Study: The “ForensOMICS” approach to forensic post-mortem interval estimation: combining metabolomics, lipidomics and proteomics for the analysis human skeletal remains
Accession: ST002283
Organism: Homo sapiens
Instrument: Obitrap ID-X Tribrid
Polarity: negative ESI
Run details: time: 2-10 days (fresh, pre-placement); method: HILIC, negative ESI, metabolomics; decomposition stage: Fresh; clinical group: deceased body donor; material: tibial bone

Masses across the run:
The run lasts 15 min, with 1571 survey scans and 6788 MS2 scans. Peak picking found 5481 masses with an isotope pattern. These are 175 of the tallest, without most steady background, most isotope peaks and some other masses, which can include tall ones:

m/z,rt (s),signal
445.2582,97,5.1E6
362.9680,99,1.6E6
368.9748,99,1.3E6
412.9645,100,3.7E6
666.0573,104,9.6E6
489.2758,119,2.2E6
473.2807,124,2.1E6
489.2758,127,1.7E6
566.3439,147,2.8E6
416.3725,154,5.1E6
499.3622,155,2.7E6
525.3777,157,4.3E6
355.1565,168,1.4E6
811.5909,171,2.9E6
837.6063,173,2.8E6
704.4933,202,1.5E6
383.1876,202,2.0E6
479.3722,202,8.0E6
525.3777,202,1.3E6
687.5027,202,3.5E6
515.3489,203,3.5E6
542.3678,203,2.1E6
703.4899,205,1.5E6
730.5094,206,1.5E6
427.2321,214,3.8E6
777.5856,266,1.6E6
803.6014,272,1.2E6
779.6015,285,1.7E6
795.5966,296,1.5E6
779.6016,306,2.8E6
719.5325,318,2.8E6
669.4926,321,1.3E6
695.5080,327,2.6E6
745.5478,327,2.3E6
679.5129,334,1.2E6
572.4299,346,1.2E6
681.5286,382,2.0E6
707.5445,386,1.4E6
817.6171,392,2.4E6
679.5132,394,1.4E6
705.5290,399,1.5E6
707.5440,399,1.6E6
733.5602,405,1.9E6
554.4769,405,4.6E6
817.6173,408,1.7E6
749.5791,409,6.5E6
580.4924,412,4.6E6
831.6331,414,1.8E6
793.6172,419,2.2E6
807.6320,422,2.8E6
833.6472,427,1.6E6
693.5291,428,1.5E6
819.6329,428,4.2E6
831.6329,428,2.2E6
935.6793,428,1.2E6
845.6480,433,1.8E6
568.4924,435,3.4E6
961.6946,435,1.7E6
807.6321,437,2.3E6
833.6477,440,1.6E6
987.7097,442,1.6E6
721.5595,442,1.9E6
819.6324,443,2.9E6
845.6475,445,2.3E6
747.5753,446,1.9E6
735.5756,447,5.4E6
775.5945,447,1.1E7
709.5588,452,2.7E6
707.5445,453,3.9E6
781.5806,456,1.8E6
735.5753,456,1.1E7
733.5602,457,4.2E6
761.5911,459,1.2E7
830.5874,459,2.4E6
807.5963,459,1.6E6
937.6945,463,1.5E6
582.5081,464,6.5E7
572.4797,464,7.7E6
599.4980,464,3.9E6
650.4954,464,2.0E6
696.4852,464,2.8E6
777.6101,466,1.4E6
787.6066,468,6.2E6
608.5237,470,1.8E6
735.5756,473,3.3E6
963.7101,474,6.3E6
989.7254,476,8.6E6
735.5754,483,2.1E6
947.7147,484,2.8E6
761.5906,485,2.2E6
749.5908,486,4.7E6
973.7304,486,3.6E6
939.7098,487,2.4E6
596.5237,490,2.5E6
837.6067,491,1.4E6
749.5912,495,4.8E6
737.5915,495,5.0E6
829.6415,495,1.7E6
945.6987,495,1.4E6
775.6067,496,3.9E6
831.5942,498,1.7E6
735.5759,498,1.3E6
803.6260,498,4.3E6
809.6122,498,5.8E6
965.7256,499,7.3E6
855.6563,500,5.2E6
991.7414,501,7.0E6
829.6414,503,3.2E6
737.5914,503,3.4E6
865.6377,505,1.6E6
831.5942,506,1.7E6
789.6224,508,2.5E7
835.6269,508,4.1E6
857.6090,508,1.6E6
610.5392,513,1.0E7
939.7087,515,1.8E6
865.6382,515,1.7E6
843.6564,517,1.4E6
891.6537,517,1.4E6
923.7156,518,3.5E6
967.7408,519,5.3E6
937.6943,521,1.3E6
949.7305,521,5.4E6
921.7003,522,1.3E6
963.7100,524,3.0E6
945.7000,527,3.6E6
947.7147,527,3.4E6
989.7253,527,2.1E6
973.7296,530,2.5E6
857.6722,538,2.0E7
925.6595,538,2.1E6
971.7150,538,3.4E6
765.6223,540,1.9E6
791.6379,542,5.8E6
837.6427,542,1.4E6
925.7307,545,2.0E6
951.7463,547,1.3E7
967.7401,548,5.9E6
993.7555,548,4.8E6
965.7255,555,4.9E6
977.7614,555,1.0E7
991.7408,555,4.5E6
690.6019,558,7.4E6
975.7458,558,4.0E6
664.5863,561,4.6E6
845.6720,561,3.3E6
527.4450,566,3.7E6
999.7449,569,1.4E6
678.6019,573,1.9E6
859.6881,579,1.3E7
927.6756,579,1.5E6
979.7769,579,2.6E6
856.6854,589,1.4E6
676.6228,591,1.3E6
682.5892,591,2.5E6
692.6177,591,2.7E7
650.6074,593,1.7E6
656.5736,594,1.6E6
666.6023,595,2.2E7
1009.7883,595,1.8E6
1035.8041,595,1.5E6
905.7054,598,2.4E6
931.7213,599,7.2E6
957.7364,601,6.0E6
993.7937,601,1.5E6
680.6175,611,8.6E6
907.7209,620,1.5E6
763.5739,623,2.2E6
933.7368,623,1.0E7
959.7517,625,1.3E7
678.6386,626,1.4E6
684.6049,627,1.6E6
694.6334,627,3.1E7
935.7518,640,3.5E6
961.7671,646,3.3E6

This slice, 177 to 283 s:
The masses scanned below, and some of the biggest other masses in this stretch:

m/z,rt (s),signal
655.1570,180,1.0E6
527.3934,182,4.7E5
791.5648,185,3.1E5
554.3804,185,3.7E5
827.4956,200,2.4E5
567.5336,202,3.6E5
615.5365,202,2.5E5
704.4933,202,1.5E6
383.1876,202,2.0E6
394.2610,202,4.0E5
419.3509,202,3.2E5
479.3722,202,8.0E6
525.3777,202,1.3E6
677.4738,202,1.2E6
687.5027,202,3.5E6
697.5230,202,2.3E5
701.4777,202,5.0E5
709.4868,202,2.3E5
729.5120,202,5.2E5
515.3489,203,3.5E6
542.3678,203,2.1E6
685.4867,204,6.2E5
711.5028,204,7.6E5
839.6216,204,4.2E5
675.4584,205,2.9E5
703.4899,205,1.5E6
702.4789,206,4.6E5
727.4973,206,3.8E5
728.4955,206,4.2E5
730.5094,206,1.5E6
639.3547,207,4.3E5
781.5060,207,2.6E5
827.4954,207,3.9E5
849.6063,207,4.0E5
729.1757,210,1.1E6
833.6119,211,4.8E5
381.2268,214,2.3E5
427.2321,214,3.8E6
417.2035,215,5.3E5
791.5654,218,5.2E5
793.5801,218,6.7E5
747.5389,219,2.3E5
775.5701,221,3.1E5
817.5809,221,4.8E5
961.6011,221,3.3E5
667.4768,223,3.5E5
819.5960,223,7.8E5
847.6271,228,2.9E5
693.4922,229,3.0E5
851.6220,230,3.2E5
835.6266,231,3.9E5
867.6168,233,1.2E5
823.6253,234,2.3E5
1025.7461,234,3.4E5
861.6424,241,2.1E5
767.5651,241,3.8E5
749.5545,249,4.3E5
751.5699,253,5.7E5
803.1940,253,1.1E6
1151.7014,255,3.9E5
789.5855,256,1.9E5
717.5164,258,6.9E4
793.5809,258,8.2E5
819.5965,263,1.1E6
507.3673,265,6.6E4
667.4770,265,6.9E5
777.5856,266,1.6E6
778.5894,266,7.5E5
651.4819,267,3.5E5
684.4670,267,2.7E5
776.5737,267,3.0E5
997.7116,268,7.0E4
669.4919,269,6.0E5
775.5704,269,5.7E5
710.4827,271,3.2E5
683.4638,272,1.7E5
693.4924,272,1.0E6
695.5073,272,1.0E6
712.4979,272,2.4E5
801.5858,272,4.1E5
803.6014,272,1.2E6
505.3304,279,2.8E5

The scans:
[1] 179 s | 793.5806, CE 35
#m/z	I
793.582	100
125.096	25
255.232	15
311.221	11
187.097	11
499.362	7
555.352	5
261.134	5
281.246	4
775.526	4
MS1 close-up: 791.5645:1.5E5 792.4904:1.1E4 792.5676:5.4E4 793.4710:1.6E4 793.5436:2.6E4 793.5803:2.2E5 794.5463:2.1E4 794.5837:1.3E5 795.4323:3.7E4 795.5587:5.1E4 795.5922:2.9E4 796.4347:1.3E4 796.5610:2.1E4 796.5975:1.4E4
Ion formula probably C46H81O10-.
Peak assignments: 125.096 = C8H13O-; 187.097 = C9H15O4-; 255.232 = C16H31O2-; 261.134 = C12H21O6-; 281.246 = C18H33O2-; 311.221 = C18H31O4-; 499.362 = C28H51O7-; 555.352 = C30H51O9-; 793.582 = C46H81O10- precursor

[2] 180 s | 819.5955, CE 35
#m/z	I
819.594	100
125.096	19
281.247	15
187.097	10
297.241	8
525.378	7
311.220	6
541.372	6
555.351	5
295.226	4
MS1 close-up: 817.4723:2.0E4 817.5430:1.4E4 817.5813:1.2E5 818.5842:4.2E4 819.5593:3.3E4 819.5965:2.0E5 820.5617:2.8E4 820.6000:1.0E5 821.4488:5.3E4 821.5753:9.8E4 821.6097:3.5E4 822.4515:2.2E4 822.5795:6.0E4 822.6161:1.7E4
Ion formula probably C48H83O10-.
Peak assignments: 125.096 = C8H13O-; 187.097 = C9H15O4-; 281.247 = C18H33O2-; 295.226 = C18H31O3-; 297.241 = C18H33O3-; 311.220 = C18H31O4-; 525.378 = C30H53O7-; 541.372 = C30H53O8-; 555.351 = C30H51O9-; 819.594 = C48H83O10- precursor

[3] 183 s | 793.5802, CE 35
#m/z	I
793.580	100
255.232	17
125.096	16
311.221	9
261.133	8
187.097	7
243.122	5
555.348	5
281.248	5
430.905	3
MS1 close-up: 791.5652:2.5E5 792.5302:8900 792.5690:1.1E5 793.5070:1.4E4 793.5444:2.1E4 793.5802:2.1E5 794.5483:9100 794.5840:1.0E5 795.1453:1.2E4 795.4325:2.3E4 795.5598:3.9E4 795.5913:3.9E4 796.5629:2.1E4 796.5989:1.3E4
Ion formula probably C46H81O10-.
Peak assignments: 125.096 = C8H13O-; 187.097 = C9H15O4-; 243.122 = C12H19O5-; 255.232 = C16H31O2-; 261.133 = C12H21O6-; 281.248 = C18H33O2-; 311.221 = C18H31O4-; 555.348 = C30H51O9-; 793.580 = C46H81O10- precursor

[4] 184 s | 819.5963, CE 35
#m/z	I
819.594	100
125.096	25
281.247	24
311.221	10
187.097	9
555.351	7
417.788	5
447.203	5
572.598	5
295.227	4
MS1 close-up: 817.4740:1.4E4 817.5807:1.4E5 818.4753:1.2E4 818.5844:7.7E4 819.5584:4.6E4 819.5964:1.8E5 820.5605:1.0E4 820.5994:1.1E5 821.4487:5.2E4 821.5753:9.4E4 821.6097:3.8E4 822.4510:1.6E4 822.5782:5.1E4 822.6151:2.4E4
Ion formula probably C48H83O10-.
Peak assignments: 125.096 = C8H13O-; 187.097 = C9H15O4-; 281.247 = C18H33O2-; 295.227 = C18H31O3-; 311.221 = C18H31O4-; 447.203 = C24H31O8-; 555.351 = C30H51O9-; 819.594 = C48H83O10- precursor

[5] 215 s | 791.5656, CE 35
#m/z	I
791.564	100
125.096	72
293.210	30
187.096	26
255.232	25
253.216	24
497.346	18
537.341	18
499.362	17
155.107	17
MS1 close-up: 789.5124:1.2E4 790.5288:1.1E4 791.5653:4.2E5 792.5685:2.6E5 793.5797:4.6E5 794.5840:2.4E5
Composition C46H79O10-; not identified further. (p = 0.97). Likely class: Glycerolipids.
Peak assignments: 125.096 = C8H13O-; 155.107 = C9H15O2-; 187.096 = C9H15O4-; 253.216 = C16H29O2-; 255.232 = C16H31O2-; 293.210 = C18H29O3-; 497.346 = C28H49O7-; 499.362 = C28H51O7-; 537.341 = C30H49O8-; 791.564 = C46H79O10- precursor

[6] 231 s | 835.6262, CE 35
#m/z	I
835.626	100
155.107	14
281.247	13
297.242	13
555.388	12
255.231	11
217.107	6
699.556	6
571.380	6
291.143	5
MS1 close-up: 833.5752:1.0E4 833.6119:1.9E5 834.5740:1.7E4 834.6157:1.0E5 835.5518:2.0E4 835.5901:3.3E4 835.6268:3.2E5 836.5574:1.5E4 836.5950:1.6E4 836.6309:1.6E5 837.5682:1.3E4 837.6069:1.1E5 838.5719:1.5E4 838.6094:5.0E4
Composition C49H87O10-; not identified further. (p = 0.95).
Peak assignments: 155.107 = C9H15O2-; 217.107 = C10H17O5-; 255.231 = C16H31O2-; 281.247 = C18H33O2-; 291.143 = C13H23O7-; 297.242 = C18H33O3-; 555.388 = C31H55O8-; 571.380 = C31H55O9-; 699.556 = C44H75O6-; 835.626 = C49H87O10- precursor

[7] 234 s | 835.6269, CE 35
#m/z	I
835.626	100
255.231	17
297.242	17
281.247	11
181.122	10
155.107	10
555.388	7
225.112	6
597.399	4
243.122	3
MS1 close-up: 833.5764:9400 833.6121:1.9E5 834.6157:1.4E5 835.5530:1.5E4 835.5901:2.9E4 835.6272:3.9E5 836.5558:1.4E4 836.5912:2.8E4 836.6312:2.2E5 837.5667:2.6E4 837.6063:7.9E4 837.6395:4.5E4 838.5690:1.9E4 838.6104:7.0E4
Composition C49H87O10-; not identified further. (p = 0.96).
Peak assignments: 155.107 = C9H15O2-; 181.122 = C11H17O2-; 225.112 = C12H17O4-; 243.122 = C12H19O5-; 255.231 = C16H31O2-; 281.247 = C18H33O2-; 297.242 = C18H33O3-; 555.388 = C31H55O8-; 597.399 = C33H57O9-; 835.626 = C49H87O10- precursor

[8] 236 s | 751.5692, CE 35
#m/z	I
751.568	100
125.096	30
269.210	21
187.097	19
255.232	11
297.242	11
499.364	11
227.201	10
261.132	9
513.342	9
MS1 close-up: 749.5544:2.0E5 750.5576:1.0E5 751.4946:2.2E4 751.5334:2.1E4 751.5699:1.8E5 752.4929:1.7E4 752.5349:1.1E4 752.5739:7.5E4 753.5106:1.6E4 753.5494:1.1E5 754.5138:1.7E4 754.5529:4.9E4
Ion C44H79O9-, likely [M-H]- of C44H80O9; structure open. (p = 0.92).
Peak assignments: 125.096 = C8H13O-; 187.097 = C9H15O4-; 227.201 = C14H27O2-; 255.232 = C16H31O2-; 261.132 = C12H21O6-; 269.210 = C16H29O3-; 297.242 = C18H33O3-; 499.364 = C28H51O7-; 513.342 = C28H49O8-; 751.568 = C44H79O9- precursor

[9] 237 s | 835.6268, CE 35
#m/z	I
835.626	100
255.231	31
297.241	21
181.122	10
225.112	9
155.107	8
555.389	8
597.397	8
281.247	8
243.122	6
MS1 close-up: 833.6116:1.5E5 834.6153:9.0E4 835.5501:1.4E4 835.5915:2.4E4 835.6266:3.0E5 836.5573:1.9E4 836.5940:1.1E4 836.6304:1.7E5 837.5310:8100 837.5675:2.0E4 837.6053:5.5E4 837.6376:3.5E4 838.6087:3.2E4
Composition C49H87O10-; not identified further. (p = 0.96).
Peak assignments: 155.107 = C9H15O2-; 181.122 = C11H17O2-; 225.112 = C12H17O4-; 243.122 = C12H19O5-; 255.231 = C16H31O2-; 281.247 = C18H33O2-; 297.241 = C18H33O3-; 555.389 = C31H55O8-; 597.397 = C33H57O9-; 835.626 = C49H87O10- precursor

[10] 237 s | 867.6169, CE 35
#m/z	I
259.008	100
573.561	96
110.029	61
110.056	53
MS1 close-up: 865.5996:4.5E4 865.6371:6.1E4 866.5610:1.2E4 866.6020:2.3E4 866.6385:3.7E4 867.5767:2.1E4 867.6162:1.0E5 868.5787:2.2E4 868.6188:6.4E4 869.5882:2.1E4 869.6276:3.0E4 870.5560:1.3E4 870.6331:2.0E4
Composition C49H87O12-; not identified further. This ion alone may not settle the call. (p = 0.93).
Peak assignments: 259.008 = C9H7O9-; 573.561 = C39H73O2-

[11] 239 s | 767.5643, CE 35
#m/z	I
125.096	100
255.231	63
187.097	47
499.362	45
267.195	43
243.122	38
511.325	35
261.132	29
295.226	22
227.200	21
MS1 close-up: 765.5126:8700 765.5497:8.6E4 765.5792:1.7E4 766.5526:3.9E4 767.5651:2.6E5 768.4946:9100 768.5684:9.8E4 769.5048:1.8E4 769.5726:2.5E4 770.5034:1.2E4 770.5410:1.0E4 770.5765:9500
Composition C44H79O10-; not identified further. (p = 0.99).
Peak assignments: 125.096 = C8H13O-; 187.097 = C9H15O4-; 227.200 = C14H27O2-; 243.122 = C12H19O5-; 255.231 = C16H31O2-; 261.132 = C12H21O6-; 267.195 = C16H27O3-; 295.226 = C18H31O3-; 499.362 = C28H51O7-; 511.325 = C28H47O8-

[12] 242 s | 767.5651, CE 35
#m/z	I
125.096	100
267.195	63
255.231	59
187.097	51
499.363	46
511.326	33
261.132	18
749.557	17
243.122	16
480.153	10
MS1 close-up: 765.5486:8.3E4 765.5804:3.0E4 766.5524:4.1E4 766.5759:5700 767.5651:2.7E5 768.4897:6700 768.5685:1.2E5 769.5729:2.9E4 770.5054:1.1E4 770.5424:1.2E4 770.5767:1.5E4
Composition C44H79O10-; not identified further. (p = 0.99).
Peak assignments: 125.096 = C8H13O-; 187.097 = C9H15O4-; 243.122 = C12H19O5-; 255.231 = C16H31O2-; 261.132 = C12H21O6-; 267.195 = C16H27O3-; 499.363 = C28H51O7-; 511.326 = C28H47O8-; 749.557 = C44H77O9- loss of H2O

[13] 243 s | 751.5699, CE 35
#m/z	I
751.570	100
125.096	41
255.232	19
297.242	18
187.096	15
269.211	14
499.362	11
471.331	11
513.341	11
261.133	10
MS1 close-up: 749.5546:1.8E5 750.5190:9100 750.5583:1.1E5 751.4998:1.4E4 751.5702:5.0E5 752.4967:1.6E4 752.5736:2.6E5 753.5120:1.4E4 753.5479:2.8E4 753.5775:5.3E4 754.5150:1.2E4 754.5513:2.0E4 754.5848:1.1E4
Ion C44H79O9-, likely [M-H]- of C44H80O9; structure open. (p = 0.94).
Peak assignments: 125.096 = C8H13O-; 187.096 = C9H15O4-; 255.232 = C16H31O2-; 261.133 = C12H21O6-; 269.211 = C16H29O3-; 297.242 = C18H33O3-; 471.331 = C26H47O7-; 499.362 = C28H51O7-; 513.341 = C28H49O8-; 751.570 = C44H79O9- precursor

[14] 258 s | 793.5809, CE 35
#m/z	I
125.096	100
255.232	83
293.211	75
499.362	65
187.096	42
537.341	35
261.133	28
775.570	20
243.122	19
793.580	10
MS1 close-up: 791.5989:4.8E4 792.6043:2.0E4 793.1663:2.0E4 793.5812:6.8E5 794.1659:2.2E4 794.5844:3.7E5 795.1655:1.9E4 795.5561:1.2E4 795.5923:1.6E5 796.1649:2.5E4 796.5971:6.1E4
Composition C46H81O10-; not identified further. (p = 0.96). Likely class: Glycerolipids.
Peak assignments: 125.096 = C8H13O-; 187.096 = C9H15O4-; 243.122 = C12H19O5-; 255.232 = C16H31O2-; 261.133 = C12H21O6-; 293.211 = C18H29O3-; 499.362 = C28H51O7-; 537.341 = C30H49O8-; 775.570 = C46H79O9- loss of H2O; 793.580 = C46H81O10- precursor

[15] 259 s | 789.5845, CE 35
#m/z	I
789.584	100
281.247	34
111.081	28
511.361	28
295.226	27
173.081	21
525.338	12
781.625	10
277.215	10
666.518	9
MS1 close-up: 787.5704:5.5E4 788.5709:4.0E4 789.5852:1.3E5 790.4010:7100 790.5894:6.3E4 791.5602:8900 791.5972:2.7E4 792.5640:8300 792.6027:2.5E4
Ion formula probably C47H81O9-.
Peak assignments: 111.081 = C7H11O-; 173.081 = C8H13O4-; 277.215 = C18H29O2-; 281.247 = C18H33O2-; 295.226 = C18H31O3-; 511.361 = C29H51O7-; 525.338 = C29H49O8-; 789.584 = C47H81O9- precursor

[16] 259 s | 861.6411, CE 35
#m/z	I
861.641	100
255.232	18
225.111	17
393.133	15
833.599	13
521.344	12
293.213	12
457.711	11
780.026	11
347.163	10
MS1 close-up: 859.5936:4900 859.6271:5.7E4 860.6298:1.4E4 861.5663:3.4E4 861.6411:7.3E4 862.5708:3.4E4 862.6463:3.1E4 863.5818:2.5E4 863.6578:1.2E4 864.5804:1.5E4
Ion formula probably C51H89O10-. This scan alone may not settle the call.

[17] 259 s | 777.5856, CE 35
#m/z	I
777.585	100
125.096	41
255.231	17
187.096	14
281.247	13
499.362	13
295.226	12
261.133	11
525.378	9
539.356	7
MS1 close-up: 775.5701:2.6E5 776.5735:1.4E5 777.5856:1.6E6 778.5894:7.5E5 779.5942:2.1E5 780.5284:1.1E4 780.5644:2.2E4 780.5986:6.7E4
Ion formula probably C46H81O9-.
Peak assignments: 125.096 = C8H13O-; 187.096 = C9H15O4-; 255.231 = C16H31O2-; 261.133 = C12H21O6-; 281.247 = C18H33O2-; 295.226 = C18H31O3-; 499.362 = C28H51O7-; 525.378 = C30H53O7-; 539.356 = C30H51O8-; 777.585 = C46H81O9- precursor

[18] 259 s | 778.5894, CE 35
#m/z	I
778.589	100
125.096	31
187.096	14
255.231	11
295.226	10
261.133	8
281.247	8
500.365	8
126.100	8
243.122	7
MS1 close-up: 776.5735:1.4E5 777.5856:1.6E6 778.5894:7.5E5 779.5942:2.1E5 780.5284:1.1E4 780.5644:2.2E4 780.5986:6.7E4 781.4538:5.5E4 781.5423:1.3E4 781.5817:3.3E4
Ion formula probably C46H81O9-.

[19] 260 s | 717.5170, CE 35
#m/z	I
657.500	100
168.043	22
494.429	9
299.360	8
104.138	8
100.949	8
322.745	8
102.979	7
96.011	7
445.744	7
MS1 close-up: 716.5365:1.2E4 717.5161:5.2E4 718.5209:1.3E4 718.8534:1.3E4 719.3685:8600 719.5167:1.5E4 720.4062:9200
Lipid: SM 32:2;O2 (C37H73N2O6P, [M+HCOO]-).
Peak assignments: 494.429 = C27H61NO4P-

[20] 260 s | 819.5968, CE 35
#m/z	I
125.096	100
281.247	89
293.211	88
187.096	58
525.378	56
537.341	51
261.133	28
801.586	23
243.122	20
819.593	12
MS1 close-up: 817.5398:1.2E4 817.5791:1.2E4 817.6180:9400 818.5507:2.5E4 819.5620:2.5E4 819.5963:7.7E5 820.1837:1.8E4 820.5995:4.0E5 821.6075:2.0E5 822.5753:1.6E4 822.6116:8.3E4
Composition C48H83O10-; not identified further. (p = 0.99). Likely class: Glycerolipids.
Peak assignments: 125.096 = C8H13O-; 187.096 = C9H15O4-; 243.122 = C12H19O5-; 261.133 = C12H21O6-; 281.247 = C18H33O2-; 293.211 = C18H29O3-; 525.378 = C30H53O7-; 537.341 = C30H49O8-; 801.586 = C48H81O9- loss of H2O; 819.593 = C48H83O10- precursor

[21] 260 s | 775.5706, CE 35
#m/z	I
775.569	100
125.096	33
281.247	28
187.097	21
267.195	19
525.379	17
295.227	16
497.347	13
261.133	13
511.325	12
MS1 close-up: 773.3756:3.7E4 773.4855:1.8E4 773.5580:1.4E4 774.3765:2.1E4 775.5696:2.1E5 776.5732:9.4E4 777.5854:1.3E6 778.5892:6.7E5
Ion formula probably C46H79O9-.
Peak assignments: 125.096 = C8H13O-; 187.097 = C9H15O4-; 261.133 = C12H21O6-; 267.195 = C16H27O3-; 281.247 = C18H33O2-; 295.227 = C18H31O3-; 497.347 = C28H49O7-; 511.325 = C28H47O8-; 525.379 = C30H53O7-; 775.569 = C46H79O9- precursor

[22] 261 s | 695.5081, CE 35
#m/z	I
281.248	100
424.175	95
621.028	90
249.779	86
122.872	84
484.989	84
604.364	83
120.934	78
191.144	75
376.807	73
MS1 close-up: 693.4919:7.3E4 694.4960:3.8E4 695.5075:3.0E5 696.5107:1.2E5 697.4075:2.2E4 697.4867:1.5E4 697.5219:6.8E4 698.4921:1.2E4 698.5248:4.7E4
Ion formula probably C38H70F3O7-. This ion alone may not settle the call. Some main peaks are unassigned, so the spectrum may be mixed.

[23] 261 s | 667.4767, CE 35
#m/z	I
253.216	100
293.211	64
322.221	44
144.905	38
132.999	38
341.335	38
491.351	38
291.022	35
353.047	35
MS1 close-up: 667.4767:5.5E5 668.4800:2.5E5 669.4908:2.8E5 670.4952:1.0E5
Ion formula probably C38H67O9-. This ion alone may not settle the call. Some main peaks are unassigned, so the spectrum may be mixed.

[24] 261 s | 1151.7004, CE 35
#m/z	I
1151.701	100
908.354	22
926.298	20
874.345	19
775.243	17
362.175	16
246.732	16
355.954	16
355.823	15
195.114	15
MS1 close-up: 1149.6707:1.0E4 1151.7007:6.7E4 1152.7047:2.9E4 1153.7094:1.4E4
Ion formula probably C57H103N2O21-. This scan alone may not settle the call.

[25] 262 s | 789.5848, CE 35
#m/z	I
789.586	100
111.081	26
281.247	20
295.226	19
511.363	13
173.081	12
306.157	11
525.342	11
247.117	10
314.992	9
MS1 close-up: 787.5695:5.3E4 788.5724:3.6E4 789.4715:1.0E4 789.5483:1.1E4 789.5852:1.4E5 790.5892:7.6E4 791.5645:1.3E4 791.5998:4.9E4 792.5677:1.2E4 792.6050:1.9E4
Ion C47H81O9-, likely [M-H]- of C47H82O9; structure open. (p = 0.73).
Peak assignments: 111.081 = C7H11O-; 173.081 = C8H13O4-; 247.117 = C11H19O6-; 281.247 = C18H33O2-; 295.226 = C18H31O3-; 511.363 = C29H51O7-; 525.342 = C29H49O8-; 789.586 = C47H81O9- precursor

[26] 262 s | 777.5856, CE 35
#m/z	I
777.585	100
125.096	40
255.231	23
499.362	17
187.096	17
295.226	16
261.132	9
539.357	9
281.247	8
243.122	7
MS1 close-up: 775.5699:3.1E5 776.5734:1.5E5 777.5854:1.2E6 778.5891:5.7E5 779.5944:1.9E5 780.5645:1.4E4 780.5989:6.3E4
Ion formula probably C46H81O9-.
Peak assignments: 125.096 = C8H13O-; 187.096 = C9H15O4-; 243.122 = C12H19O5-; 255.231 = C16H31O2-; 261.132 = C12H21O6-; 281.247 = C18H33O2-; 295.226 = C18H31O3-; 499.362 = C28H51O7-; 539.357 = C30H51O8-; 777.585 = C46H81O9- precursor

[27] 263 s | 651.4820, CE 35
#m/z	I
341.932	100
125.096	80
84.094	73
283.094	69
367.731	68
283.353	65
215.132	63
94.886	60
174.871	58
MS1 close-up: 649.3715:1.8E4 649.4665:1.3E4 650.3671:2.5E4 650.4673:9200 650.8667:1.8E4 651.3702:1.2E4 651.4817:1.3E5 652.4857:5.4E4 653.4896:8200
Ion formula probably C38H67O8-. This ion alone may not settle the call. Some main peaks are unassigned, so the spectrum may be mixed.

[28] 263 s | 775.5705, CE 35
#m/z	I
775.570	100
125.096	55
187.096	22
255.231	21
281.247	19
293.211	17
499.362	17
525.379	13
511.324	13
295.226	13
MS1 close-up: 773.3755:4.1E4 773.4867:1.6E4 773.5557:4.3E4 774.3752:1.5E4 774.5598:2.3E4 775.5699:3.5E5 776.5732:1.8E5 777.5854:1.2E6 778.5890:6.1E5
Ion C46H79O9-, likely [M-H]- of C46H80O9; structure open. (p = 0.85).
Peak assignments: 125.096 = C8H13O-; 187.096 = C9H15O4-; 255.231 = C16H31O2-; 281.247 = C18H33O2-; 293.211 = C18H29O3-; 295.226 = C18H31O3-; 499.362 = C28H51O7-; 511.324 = C28H47O8-; 525.379 = C30H53O7-; 775.570 = C46H79O9- precursor

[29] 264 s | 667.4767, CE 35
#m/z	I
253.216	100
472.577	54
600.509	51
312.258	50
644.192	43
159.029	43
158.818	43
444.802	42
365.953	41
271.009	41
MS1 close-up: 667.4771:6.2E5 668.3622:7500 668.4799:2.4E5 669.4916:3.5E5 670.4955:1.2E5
Ion formula probably C38H67O9-. This ion alone may not settle the call. Some main peaks are unassigned, so the spectrum may be mixed.

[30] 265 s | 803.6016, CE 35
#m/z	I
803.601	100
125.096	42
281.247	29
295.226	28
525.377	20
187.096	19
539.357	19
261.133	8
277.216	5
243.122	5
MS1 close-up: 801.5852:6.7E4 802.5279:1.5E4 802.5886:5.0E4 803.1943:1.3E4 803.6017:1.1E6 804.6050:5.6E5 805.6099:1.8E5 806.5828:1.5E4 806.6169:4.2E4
Ion formula probably C48H83O9-.
Peak assignments: 125.096 = C8H13O-; 187.096 = C9H15O4-; 243.122 = C12H19O5-; 261.133 = C12H21O6-; 277.216 = C18H29O2-; 281.247 = C18H33O2-; 295.226 = C18H31O3-; 525.377 = C30H53O7-; 539.357 = C30H51O8-; 803.601 = C48H83O9- precursor

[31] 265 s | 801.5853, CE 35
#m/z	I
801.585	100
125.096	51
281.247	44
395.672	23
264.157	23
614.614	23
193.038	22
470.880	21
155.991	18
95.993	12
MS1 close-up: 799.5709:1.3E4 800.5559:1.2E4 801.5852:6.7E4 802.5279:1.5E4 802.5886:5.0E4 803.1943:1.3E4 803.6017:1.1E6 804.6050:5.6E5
Ion formula probably C48H81O9-.
Peak assignments: 125.096 = C8H13O-; 281.247 = C18H33O2-; 801.585 = C48H81O9- precursor

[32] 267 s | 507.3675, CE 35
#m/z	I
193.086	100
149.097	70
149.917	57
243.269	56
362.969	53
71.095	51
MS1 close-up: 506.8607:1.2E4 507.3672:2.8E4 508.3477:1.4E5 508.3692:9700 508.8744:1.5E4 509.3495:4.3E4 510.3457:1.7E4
Ion formula probably C30H51O6-. (p = 0.53).
Peak assignments: 149.097 = C10H13O-; 193.086 = C11H13O3-; 243.269 = C16H35O-

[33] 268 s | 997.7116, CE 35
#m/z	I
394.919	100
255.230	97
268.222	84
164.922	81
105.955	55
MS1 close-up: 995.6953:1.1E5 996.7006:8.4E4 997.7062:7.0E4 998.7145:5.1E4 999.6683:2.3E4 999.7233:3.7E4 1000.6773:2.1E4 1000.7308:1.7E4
Ion formula probably C56H102O12P-. Some main peaks are unassigned, so the spectrum may be mixed.

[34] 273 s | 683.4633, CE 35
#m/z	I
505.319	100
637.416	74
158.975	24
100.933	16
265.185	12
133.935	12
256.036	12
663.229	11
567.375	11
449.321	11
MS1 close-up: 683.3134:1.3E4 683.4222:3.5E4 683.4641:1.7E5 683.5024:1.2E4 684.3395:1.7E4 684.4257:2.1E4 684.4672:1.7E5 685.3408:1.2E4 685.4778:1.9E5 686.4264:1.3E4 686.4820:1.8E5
Neutral losses: C2H6O to 637.416. No confident formula. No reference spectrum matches.

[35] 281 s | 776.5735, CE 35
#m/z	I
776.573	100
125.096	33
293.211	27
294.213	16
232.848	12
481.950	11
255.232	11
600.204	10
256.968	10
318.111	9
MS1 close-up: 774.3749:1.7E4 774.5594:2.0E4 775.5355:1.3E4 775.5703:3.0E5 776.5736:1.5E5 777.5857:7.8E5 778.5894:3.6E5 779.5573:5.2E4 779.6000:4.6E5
Composition C46H79O9-; not identified further. What was isolated is the M+1 isotope of that ion.

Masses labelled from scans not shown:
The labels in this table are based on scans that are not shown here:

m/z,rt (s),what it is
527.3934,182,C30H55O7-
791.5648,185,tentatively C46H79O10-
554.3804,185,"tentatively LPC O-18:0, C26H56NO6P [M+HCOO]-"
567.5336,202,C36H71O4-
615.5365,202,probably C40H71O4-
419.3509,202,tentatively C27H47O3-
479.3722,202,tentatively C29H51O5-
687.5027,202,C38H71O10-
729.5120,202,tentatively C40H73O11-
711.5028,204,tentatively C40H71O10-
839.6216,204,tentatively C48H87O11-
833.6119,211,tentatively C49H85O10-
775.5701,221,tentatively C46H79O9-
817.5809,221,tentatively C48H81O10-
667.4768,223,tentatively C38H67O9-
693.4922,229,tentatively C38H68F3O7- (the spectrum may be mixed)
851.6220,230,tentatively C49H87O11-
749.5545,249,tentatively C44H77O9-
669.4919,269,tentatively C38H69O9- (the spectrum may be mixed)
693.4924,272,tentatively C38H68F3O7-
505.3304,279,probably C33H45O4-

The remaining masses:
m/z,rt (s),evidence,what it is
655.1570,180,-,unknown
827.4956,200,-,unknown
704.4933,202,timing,probably [M+NO3]- of the molecule that gives 687.5027 (C37H70O8)
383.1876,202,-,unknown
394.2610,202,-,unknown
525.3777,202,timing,probably [M+HCOO]- of the molecule that gives 479.3722 (tentatively C29H52O5)
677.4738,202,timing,probably [M+Cl]- of the molecule that gives 687.5027 (C37H70O8)
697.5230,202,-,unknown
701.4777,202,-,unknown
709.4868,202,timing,probably [M-H+HCOONa]- of the molecule that gives 687.5027 (C37H70O8)
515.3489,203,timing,probably [M+Cl]- of the molecule that gives 479.3722 (tentatively C29H52O5)
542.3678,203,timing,probably [M+NO3]- of the molecule that gives 479.3722 (tentatively C29H52O5)
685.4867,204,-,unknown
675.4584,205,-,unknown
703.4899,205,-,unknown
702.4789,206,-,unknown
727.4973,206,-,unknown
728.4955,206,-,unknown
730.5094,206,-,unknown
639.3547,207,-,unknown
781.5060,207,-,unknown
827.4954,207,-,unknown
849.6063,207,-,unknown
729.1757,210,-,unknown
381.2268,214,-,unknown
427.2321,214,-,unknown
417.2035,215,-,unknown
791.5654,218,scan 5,C46H79O10-
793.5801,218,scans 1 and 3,tentatively C46H81O10-
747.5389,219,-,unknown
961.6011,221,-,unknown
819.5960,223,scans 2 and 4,tentatively C48H83O10-
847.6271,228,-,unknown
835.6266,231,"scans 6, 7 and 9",C49H87O10-
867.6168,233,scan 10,probably C49H87O12-
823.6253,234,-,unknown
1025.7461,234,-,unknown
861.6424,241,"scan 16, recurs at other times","tentatively C51H89O10- (perhaps background, or a peak's tail)"
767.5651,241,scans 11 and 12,C44H79O10-
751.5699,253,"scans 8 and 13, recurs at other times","probably C44H80O9 [M-H]- (perhaps background, or a peak's tail)"
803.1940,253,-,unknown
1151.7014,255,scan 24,tentatively C57H103N2O21-
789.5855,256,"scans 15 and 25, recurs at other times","probably C47H82O9 [M-H]- (perhaps background, or a peak's tail)"
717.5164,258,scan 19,"SM 32:2;O2, C37H73N2O6P [M+HCOO]-"
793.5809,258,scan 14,C46H81O10-
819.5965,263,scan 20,C48H83O10-
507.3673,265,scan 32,tentatively C30H51O6-
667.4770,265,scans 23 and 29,tentatively C38H67O9- (the spectrum may be mixed)
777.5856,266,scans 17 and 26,tentatively C46H81O9-
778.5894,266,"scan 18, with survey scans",probably an isotope peak of 777.5856
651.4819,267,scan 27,tentatively C38H67O8- (the spectrum may be mixed)
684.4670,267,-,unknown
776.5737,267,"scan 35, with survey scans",probably an isotope peak of 775.5704
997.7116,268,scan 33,tentatively C56H102O12P- (the spectrum may be mixed)
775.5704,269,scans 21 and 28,probably C46H80O9 [M-H]-
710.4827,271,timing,probably [M+NO3]- of the molecule that gives 693.4924 (tentatively C37H67F3O5)
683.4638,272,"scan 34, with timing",probably [M+Cl]- of the molecule that gives 693.4924 (tentatively C37H67F3O5)
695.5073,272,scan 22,tentatively C38H70F3O7- (the spectrum may be mixed)
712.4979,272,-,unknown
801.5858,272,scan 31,tentatively C48H81O9-
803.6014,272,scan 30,tentatively C48H83O9-

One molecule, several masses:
- At 202 s, 4 masses probably come from one molecule, C29H52O5: 479.3722 [M-H]-, 525.3777 [M+HCOO]-, 515.3489 [M+Cl]- and 542.3678 [M+NO3]-.
- At 202 s, 4 masses probably come from one molecule, C37H70O8: 687.5027 [M+HCOO]-, 677.4738 [M+Cl]-, 704.4933 [M+NO3]- and 709.4868 [M-H+HCOONa]-.
- At 272 s, 3 masses probably come from one molecule, C37H67F3O5: 693.4924 [M+HCOO]-, 683.4638 [M+Cl]- and 710.4827 [M+NO3]-.